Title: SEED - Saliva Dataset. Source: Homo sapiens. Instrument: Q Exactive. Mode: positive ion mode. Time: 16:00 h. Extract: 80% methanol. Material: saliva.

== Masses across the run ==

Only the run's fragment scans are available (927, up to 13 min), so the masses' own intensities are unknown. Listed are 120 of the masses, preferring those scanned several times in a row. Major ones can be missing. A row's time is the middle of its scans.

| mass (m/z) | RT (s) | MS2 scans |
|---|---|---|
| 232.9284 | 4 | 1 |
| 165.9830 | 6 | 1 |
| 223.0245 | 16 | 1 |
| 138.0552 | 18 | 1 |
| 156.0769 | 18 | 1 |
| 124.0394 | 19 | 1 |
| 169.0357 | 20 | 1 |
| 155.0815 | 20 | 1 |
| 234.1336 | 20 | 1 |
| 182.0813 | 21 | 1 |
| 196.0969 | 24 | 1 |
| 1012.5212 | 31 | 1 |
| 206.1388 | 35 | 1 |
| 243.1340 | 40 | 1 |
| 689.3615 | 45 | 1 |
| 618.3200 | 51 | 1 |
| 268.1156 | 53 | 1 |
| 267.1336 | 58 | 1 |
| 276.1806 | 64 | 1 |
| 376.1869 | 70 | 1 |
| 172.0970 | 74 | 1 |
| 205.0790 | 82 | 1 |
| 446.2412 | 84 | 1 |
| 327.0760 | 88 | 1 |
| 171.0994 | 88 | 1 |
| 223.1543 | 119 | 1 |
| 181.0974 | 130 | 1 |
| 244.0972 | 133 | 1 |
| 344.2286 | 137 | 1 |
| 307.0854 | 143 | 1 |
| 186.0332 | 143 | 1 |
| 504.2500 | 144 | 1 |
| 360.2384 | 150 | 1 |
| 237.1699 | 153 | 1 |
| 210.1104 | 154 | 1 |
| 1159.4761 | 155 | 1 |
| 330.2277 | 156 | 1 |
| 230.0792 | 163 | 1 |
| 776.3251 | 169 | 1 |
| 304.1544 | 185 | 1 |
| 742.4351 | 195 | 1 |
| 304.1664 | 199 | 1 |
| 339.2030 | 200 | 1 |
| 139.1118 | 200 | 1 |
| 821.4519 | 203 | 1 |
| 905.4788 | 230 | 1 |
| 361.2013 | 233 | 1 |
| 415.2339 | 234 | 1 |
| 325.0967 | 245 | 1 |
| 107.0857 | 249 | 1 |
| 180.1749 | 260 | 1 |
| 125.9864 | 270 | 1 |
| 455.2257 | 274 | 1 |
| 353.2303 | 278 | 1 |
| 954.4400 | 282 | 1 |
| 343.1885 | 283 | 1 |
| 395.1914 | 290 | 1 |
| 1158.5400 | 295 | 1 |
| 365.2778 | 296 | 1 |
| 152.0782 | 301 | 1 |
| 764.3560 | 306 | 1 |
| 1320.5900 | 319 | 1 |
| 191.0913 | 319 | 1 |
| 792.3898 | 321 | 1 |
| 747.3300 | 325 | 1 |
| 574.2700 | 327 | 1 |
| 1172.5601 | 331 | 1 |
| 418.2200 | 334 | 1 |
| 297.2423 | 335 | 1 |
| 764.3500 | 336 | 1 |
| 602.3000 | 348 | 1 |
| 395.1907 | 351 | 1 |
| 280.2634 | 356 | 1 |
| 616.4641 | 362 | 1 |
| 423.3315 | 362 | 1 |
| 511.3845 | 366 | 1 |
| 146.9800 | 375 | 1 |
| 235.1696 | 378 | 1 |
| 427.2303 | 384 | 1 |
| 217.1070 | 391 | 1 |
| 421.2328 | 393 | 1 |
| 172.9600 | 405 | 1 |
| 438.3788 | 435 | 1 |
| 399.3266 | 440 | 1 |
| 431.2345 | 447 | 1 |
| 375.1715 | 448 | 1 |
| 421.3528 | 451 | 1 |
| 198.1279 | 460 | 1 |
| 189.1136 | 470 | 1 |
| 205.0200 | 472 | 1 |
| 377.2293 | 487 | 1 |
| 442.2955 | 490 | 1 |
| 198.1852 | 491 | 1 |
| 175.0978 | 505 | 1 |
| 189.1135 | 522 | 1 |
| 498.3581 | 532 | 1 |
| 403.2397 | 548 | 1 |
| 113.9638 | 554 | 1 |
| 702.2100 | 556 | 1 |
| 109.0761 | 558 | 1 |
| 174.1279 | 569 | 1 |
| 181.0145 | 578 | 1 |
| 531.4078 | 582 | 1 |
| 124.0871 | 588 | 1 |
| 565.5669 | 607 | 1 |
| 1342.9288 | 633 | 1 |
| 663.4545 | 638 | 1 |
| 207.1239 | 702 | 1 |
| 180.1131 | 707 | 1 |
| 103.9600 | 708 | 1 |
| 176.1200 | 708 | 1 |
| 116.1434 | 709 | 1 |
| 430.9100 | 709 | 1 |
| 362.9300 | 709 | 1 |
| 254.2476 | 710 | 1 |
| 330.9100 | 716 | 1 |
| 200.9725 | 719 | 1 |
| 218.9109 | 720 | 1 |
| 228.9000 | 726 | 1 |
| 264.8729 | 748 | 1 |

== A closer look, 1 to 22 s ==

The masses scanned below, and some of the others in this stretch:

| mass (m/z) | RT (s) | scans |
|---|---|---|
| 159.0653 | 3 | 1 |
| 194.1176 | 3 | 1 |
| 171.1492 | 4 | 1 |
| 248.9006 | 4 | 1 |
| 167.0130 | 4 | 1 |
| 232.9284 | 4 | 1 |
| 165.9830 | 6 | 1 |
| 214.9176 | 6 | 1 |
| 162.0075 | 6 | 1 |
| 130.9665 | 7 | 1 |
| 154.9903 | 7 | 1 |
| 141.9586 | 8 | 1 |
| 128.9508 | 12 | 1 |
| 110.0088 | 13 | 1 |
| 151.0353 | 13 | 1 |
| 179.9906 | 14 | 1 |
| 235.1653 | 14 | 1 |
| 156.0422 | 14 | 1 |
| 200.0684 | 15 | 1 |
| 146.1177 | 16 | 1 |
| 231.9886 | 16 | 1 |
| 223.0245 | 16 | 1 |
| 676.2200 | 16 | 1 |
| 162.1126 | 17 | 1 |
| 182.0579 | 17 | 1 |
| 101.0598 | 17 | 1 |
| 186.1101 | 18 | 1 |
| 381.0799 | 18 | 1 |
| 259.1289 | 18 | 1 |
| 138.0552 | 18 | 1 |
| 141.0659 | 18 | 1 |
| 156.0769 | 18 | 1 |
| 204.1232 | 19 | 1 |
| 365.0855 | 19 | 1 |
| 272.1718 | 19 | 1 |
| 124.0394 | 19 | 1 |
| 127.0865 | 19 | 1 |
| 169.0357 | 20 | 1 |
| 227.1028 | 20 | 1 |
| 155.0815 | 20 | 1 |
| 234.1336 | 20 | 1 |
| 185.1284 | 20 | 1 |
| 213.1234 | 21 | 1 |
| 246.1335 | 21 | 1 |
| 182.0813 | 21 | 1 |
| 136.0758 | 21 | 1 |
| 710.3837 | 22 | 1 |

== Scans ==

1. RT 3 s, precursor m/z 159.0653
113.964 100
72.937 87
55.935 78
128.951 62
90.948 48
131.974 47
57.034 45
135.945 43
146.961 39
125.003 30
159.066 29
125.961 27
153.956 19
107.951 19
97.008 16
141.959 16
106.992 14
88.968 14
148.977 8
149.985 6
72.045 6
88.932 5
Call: Ion formula probably C7H11O4+. This scan alone may not settle the call. Much of the strong signal is not assigned to this ion.

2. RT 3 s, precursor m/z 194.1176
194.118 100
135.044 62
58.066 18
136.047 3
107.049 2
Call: Tentatively (4-carboxyphenyl)methyl-trimethylazanium, C[N+](C)(C)Cc1ccc(C(=O)O)cc1 (C11H16NO2, [M]+).
Peak assignments:
m/z 58.066 C3H8N+
m/z 135.044 C8H7O2+ loss of C3H9N
m/z 194.118 C11H16NO2+ precursor
Chance of each structure for C11H16NO2 [M]+:
(4-carboxyphenyl)methyl-trimethylazanium, C[N+](C)(C)Cc1ccc(C(=O)O)cc1 (58%)
(3-carboxyphenyl)methyl-trimethylazanium, C[N+](C)(C)Cc1cccc(C(=O)O)c1 (6%)
not listed (36%)

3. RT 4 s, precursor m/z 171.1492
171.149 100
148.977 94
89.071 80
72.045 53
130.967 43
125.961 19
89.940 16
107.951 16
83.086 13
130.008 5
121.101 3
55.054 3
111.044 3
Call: Ion formula probably C9H19N2O+.

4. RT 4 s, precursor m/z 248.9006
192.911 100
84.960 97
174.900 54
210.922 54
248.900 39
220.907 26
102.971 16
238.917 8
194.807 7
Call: Reads as inorganic or metal-containing ion.

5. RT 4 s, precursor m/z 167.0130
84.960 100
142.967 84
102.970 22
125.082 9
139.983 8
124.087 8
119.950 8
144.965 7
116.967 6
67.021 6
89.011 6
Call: Reads as inorganic or metal-containing ion. This scan alone may not settle the call.

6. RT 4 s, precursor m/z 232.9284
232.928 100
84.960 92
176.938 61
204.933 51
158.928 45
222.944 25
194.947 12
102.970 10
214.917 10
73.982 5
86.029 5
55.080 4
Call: Reads as inorganic or metal-containing ion.

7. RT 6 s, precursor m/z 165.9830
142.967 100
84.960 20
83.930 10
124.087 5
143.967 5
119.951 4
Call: Reads as inorganic or metal-containing ion.

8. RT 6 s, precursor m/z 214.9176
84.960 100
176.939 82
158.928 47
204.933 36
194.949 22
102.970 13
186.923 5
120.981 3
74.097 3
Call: Reads as inorganic or metal-containing ion.

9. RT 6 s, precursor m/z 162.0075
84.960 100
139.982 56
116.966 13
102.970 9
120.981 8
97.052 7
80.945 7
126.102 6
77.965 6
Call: Reads as inorganic or metal-containing ion.

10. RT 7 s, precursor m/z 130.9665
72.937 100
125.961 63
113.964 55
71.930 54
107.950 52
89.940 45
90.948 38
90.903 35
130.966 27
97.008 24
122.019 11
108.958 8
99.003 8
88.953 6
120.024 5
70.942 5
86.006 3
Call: Reads as inorganic or metal-containing ion.

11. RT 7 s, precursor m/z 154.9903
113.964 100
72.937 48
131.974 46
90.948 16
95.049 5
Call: Reads as inorganic or metal-containing ion.

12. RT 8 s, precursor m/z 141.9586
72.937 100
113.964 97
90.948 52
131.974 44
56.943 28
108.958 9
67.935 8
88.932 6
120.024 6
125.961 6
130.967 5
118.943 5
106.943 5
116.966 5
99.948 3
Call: Reads as inorganic or metal-containing ion.

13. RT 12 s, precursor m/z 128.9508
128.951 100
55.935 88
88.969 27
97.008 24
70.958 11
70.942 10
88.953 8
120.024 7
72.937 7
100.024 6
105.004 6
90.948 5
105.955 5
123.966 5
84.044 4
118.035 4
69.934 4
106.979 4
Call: Reads as inorganic or metal-containing ion.

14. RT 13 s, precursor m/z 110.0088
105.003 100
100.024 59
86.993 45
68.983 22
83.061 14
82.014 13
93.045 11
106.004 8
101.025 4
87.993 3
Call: Probably not a sample metabolite as such: magnesium adduct ion, MgC3H4NO2+.

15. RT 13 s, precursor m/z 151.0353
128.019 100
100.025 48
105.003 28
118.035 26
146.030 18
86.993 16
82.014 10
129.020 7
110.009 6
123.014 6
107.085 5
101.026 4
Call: Probably not a sample metabolite as such: magnesium adduct ion, MgC5H7N2O2+.

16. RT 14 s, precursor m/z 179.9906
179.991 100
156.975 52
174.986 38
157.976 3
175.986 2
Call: Reads as inorganic or metal-containing ion.

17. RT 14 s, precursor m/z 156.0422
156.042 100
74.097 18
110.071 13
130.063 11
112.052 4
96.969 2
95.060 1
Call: Reads as inorganic or metal-containing ion. This scan alone may not settle the call.

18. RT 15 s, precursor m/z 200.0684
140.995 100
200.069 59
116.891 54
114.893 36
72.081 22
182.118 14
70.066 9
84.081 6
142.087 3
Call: Likely formula C7H15NO3 ([M+K]+, ion C7H15KNO3+). Another ion of the same compound would help confirm this.
Peak assignments:
m/z 70.066 C4H8N+
m/z 72.081 C4H10N+
m/z 84.081 C5H10N+
m/z 140.995 C4H6KO3+ loss of C3H9N
m/z 200.069 C7H15KNO3+ precursor

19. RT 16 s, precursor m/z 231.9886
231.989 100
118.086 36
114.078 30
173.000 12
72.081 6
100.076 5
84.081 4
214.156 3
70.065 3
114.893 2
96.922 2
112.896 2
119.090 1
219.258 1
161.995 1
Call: Unknown.

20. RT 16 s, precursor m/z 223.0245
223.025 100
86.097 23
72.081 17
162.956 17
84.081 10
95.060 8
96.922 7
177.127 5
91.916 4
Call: No confident match or formula.

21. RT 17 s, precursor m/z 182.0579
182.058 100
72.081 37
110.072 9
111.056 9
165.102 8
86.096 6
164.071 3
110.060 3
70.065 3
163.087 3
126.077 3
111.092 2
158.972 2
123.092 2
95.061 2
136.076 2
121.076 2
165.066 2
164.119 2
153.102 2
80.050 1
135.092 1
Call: Small ions: 111.056 C5H7N2O+, 110.072 C5H8N3+, 110.060 C6H8NO+, 95.061 C5H7N2+, 86.096 C5H12N+, 72.081 C4H10N+, 70.065 C4H8N+.

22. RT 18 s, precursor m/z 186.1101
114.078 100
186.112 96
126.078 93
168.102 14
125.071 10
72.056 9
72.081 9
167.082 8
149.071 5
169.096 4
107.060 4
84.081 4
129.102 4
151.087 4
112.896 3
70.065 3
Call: Small ions: 125.071 C6H9N2O+, 72.081 C4H10N+.

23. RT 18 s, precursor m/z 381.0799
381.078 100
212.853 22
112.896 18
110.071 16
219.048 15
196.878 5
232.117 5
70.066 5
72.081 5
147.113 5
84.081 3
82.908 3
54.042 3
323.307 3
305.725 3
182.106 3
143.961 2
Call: Reads as inorganic or metal-containing ion.

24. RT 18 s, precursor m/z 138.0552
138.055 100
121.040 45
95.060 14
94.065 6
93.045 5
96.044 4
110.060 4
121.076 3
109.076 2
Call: Ion formula probably C7H8NO2+.

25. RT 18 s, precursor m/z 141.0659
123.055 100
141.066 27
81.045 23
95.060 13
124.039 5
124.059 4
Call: Tentatively imidazole propionate, O=C(O)CCc1c[nH]cn1 (C6H8N2O2, [M+H]+).
Peak assignments:
m/z 81.045 C4H5N2+ loss of C2H4O2
m/z 95.060 C5H7N2+ loss of CH2O2
m/z 123.055 C6H7N2O+ loss of H2O
m/z 124.039 C6H6NO2+ loss of NH3
m/z 141.066 C6H9N2O2+ precursor
Chance of each structure for C6H8N2O2 [M+H]+:
imidazole propionate, O=C(O)CCc1c[nH]cn1 (53%)
2-(1,2-dihydropyrazin-2-yl)acetic acid, O=C(O)CC1C=NC=CN1 (5%)
not listed (42%)

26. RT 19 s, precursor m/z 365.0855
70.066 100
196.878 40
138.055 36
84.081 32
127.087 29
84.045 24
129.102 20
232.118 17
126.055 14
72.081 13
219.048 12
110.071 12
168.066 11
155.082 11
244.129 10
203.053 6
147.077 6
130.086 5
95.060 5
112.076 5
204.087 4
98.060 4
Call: Small ions: 168.066 C8H10NO3+, 155.082 C7H11N2O2+, 147.077 C5H11N2O3+, 138.055 C7H8NO2+, 130.086 C6H12NO2+, 129.102 C6H13N2O+, 127.087 C6H11N2O+, 126.055 C6H8NO2+, 110.071 C5H8N3+, 95.060 C5H7N2+, 84.081 C5H10N+, 84.045 C4H6NO+, 72.081 C4H10N+, 70.066 C4H8N+.

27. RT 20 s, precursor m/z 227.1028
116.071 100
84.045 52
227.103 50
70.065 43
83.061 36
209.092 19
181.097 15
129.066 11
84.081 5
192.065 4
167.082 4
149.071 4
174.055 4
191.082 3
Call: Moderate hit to PyroGlu-Pro, O=C1CCC(C(=O)N2CCCC2C(=O)O)N1; C10H14N2O4 as [M+H]+. The formula is firmer than the structure.
Peak assignments:
m/z 70.065 C4H8N+
m/z 84.045 C4H6NO+
m/z 84.081 C5H10N+
m/z 116.071 C5H10NO2+
m/z 181.097 C9H13N2O2+ loss of CH2O2
m/z 209.092 C10H13N2O3+ loss of H2O
m/z 227.103 C10H15N2O4+ precursor

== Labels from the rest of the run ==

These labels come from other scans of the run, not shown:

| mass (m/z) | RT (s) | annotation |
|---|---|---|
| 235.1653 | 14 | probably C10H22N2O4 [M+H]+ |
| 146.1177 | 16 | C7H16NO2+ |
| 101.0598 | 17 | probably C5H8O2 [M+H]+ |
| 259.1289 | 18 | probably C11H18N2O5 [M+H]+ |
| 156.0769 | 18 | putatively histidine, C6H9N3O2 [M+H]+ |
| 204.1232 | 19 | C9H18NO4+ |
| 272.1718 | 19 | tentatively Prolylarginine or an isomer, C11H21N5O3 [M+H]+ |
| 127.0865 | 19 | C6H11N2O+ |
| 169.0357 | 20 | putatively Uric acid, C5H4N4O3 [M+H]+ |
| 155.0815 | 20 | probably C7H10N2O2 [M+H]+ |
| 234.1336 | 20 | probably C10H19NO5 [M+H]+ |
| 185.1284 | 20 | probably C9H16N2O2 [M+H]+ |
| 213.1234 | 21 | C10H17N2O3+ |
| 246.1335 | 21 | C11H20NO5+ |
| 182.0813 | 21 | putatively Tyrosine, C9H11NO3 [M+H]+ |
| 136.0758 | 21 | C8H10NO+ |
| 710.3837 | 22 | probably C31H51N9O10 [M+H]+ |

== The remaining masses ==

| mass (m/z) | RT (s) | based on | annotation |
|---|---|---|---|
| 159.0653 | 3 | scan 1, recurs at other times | tentatively C7H11O4+ (the spectrum may be mixed) (perhaps background, or a peak's tail) |
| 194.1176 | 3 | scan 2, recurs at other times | tentatively (4-carboxyphenyl)methyl-trimethylazanium, C11H16NO2 [M]+, usually a lab contaminant (perhaps background, or a peak's tail) |
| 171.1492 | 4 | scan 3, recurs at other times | tentatively C9H19N2O+ (perhaps background, or a peak's tail) |
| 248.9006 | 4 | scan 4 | probably an inorganic or metal-containing ion |
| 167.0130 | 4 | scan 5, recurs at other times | probably an inorganic or metal-containing ion (perhaps background, or a peak's tail) |
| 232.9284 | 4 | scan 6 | probably an inorganic or metal-containing ion |
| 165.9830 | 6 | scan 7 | probably an inorganic or metal-containing ion |
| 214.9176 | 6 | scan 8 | probably an inorganic or metal-containing ion |
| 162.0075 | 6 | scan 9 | probably an inorganic or metal-containing ion |
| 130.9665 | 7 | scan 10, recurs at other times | probably an inorganic or metal-containing ion (perhaps background, or a peak's tail) |
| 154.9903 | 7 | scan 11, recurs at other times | probably an inorganic or metal-containing ion (perhaps background, or a peak's tail) |
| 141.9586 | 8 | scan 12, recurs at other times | probably an inorganic or metal-containing ion (perhaps background, or a peak's tail) |
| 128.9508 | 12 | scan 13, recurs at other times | probably an inorganic or metal-containing ion (perhaps background, or a peak's tail) |
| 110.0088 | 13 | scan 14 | probably a magnesium adduct ion |
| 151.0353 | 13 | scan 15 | probably a magnesium adduct ion |
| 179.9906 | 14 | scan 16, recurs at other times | probably an inorganic or metal-containing ion (perhaps background, or a peak's tail) |
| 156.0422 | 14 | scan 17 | probably an inorganic or metal-containing ion |
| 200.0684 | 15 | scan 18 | probably C7H15NO3 [M+K]+ |
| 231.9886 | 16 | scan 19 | unknown |
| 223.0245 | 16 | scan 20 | unknown |
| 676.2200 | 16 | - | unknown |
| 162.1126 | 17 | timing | probably [M+H]+ of the molecule that gives 200.0684 (C7H15NO3) |
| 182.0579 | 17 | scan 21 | unknown |
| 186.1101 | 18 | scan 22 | unknown |
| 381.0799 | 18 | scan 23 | probably an inorganic or metal-containing ion |
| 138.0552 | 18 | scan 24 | tentatively C7H8NO2+ |
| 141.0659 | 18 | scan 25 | tentatively imidazole propionate, C6H8N2O2 [M+H]+ |
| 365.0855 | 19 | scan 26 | unknown |
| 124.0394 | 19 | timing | probably [M+H-NH3]+ of the molecule that gives 141.0659 (tentatively imidazole propionate) |
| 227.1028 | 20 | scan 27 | tentatively PyroGlu-Pro or an isomer, C10H14N2O4 [M+H]+ |

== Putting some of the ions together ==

- At 15 s, 2 masses probably come from one molecule, C7H15NO3: 200.0684 [M+K]+ and 162.1126 [M+H]+.
- At 18 s, 2 masses probably come from one molecule, tentatively imidazole propionate (C6H8N2O2): 141.0659 [M+H]+ and 124.0394 [M+H-NH3]+.